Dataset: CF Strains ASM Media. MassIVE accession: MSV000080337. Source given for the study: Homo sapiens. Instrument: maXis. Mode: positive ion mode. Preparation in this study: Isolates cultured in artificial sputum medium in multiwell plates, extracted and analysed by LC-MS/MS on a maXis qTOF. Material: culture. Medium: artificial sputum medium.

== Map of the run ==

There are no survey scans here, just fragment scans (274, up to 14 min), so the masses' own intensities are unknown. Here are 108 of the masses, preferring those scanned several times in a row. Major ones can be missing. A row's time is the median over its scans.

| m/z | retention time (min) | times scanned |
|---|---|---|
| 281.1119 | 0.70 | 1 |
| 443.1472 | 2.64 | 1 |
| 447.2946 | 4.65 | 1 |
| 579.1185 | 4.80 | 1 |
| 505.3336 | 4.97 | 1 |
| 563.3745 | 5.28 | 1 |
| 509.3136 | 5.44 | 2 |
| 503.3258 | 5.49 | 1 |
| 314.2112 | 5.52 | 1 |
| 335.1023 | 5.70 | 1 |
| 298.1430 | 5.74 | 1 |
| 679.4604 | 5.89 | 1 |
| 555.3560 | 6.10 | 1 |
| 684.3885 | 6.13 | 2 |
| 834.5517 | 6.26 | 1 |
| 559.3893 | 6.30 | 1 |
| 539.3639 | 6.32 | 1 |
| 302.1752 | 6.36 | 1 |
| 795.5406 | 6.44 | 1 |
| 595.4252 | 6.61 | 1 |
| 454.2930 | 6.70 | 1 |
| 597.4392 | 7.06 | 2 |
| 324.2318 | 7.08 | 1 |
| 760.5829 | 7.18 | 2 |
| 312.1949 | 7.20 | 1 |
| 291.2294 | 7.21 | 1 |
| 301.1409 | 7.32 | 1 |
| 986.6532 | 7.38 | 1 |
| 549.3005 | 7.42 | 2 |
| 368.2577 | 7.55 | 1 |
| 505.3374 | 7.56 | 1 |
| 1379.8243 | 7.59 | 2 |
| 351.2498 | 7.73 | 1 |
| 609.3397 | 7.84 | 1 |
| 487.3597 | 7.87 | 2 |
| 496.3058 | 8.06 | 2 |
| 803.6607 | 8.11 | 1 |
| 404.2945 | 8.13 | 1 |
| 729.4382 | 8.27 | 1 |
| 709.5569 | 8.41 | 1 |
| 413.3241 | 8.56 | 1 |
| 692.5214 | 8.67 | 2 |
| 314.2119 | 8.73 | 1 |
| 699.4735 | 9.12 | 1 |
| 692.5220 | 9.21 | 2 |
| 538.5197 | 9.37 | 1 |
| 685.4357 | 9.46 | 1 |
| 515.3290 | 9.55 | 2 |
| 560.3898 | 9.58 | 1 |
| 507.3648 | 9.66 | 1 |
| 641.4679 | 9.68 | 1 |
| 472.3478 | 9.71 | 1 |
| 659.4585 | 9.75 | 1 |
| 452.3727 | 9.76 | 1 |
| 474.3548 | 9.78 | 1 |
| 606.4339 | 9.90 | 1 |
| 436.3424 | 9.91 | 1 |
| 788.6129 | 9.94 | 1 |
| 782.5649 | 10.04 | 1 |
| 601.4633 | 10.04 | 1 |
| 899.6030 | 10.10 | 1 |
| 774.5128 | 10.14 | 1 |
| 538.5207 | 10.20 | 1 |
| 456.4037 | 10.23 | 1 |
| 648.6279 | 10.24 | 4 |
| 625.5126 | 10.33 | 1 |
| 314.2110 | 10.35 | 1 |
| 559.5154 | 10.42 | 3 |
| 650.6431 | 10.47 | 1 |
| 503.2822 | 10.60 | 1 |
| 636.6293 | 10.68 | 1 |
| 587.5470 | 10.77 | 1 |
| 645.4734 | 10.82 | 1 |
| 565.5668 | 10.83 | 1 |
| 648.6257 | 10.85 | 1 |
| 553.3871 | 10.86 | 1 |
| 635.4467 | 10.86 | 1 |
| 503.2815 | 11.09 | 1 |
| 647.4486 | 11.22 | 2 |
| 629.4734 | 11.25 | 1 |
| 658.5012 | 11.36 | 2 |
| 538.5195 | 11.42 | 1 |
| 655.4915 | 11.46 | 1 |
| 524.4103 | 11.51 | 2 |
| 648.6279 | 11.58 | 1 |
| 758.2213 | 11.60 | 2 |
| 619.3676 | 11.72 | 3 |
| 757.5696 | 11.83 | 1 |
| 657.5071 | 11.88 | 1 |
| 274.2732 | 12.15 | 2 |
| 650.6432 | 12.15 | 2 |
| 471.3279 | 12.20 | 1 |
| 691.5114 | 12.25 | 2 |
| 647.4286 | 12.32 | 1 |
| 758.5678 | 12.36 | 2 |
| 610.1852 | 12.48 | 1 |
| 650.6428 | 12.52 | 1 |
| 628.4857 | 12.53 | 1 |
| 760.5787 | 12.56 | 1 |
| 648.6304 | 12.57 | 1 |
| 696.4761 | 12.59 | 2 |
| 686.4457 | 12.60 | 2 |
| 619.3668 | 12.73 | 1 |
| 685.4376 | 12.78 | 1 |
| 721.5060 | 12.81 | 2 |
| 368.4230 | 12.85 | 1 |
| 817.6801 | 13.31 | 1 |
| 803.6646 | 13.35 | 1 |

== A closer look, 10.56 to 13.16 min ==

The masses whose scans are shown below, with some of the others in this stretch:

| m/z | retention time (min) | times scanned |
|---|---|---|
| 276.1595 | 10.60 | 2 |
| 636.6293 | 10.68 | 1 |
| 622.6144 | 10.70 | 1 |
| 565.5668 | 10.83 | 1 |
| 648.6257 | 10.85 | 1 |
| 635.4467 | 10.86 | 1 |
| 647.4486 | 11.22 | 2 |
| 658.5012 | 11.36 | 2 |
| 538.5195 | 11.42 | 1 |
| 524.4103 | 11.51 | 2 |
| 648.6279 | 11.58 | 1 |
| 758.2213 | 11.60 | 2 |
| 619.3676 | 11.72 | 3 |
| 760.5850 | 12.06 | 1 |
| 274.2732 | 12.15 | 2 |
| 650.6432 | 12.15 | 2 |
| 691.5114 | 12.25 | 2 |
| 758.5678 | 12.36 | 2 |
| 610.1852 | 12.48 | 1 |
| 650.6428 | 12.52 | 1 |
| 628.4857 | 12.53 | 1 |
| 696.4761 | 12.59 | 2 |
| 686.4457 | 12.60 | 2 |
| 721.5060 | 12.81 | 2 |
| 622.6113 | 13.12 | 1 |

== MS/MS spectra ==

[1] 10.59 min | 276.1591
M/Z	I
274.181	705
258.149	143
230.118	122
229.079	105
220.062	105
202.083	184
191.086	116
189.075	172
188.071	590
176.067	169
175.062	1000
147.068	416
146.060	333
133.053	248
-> C16H22NO3+; most likely C16H21NO3 as [M+H]+. No structure assigned. Confidence 0.91.
Candidates for C16H21NO3 [M+H]+, with the chance of each:
3-hydroxy-2-(7-hydroxyheptyl)-1H-quinolin-4-one, OCCCCCCCc1nc2ccccc2c(O)c1O (in silico) 0.11
other 0.89
Assigned peaks:
146.060: C9H8NO+
188.071: C11H10NO2+ loss of C5H12O
191.086: C15H11+
230.118: C14H16NO2+ loss of C2H6O
258.149: C16H20NO2+ loss of H2O

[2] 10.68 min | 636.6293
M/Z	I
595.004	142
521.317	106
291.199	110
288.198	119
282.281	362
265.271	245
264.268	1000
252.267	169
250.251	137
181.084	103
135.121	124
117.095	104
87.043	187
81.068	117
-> Fragments are those of a ceramide. Mass fits Cer 18:1;O2/23:0, C41H81NO3, as [M+H]+.
Assigned peaks:
252.267: C17H34N+
264.268: C18H34N+
282.281: C18H36NO+

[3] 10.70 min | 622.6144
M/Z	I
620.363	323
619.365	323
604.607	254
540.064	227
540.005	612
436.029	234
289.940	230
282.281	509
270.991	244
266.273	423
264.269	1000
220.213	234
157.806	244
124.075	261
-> Lipid: Cer 18:1;O2/22:0 (C40H79NO3, [M+H]+).
Assigned peaks:
124.075: C7H10NO+
264.269: C18H34N+
282.281: C18H36NO+
604.607: C40H78NO2+ loss of H2O

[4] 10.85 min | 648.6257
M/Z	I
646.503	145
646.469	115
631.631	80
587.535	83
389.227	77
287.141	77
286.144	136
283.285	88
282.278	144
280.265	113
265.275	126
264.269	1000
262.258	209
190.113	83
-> Fragments are those of a ceramide. Mass fits Cer 18:1;O2/24:1, C42H81NO3, as [M+H]+. Double-bond positions are not determined.
Assigned peaks:
264.269: C18H34N+
280.265: C18H34NO+
282.278: C18H36NO+

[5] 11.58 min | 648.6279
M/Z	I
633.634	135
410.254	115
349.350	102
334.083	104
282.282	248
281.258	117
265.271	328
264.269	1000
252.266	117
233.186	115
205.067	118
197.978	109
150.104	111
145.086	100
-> Cer 18:1;O2/24:1, C42H81NO3, [M+H]+; ceramide by its class-specific fragments. Double-bond positions are not determined.
Assigned peaks:
145.086: C7H13O3+
264.269: C18H34N+
282.282: C18H36NO+

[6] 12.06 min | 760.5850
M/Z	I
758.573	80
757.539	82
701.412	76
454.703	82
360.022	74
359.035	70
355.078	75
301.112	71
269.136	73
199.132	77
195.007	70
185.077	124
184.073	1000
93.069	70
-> Lipid: PC 34:1 (C42H82NO8P, [M+H]+).
Assigned peaks:
93.069: C7H9+
184.073: C5H15NO4P+
199.132: C11H19O3+
269.136: C14H21O5+

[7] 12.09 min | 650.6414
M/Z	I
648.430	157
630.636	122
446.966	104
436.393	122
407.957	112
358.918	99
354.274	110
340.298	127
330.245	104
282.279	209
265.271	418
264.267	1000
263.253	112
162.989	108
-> Cer 18:1;O2/24:0, C42H83NO3, [M+H]+; ceramide by its class-specific fragments.
Assigned peaks:
264.267: C18H34N+
282.279: C18H36NO+

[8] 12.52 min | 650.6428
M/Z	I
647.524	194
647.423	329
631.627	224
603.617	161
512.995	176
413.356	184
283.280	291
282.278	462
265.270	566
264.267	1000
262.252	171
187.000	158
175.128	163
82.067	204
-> [M+H]+ of Cer 18:1;O2/24:0, C42H83NO3 (rule-based lipid annotation).
Assigned peaks:
262.252: C18H32N+
264.267: C18H34N+
282.278: C18H36NO+

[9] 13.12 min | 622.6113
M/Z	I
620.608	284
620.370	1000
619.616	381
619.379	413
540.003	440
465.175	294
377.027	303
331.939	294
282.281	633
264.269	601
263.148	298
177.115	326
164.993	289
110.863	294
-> Level 3: Cer 18:1;O2/22:0 | C40H79NO3 | [M+H]+.
Assigned peaks:
264.269: C18H34N+
282.281: C18H36NO+

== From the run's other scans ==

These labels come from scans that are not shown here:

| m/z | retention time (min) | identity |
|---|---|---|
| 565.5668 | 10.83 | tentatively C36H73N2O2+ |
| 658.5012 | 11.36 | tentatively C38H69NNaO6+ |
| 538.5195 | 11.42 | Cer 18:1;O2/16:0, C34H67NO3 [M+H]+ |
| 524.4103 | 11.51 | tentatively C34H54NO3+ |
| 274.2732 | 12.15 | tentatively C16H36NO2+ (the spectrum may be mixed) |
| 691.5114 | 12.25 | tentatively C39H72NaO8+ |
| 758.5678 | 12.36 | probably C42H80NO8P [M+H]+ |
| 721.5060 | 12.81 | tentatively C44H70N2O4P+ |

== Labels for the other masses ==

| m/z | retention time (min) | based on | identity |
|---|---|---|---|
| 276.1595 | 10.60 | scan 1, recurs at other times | probably C16H21NO3 [M+H]+ (perhaps background, or a peak's tail) |
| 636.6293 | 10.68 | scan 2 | Cer 18:1;O2/23:0, C41H81NO3 [M+H]+ |
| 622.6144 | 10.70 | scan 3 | Cer 18:1;O2/22:0, C40H79NO3 [M+H]+ |
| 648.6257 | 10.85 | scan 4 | Cer 18:1;O2/24:1, C42H81NO3 [M+H]+ |
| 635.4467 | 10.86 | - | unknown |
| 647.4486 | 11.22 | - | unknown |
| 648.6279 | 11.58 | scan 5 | Cer 18:1;O2/24:1, C42H81NO3 [M+H]+ |
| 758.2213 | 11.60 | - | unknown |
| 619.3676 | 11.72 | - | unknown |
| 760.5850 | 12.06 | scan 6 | PC 34:1, C42H82NO8P [M+H]+ |
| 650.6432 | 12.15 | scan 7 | Cer 18:1;O2/24:0, C42H83NO3 [M+H]+ |
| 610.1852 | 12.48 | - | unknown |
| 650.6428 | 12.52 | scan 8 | Cer 18:1;O2/24:0, C42H83NO3 [M+H]+ |
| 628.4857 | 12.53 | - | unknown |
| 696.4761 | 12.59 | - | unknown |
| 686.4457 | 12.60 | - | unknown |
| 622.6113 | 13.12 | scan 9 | Cer 18:1;O2/22:0, C40H79NO3 [M+H]+ |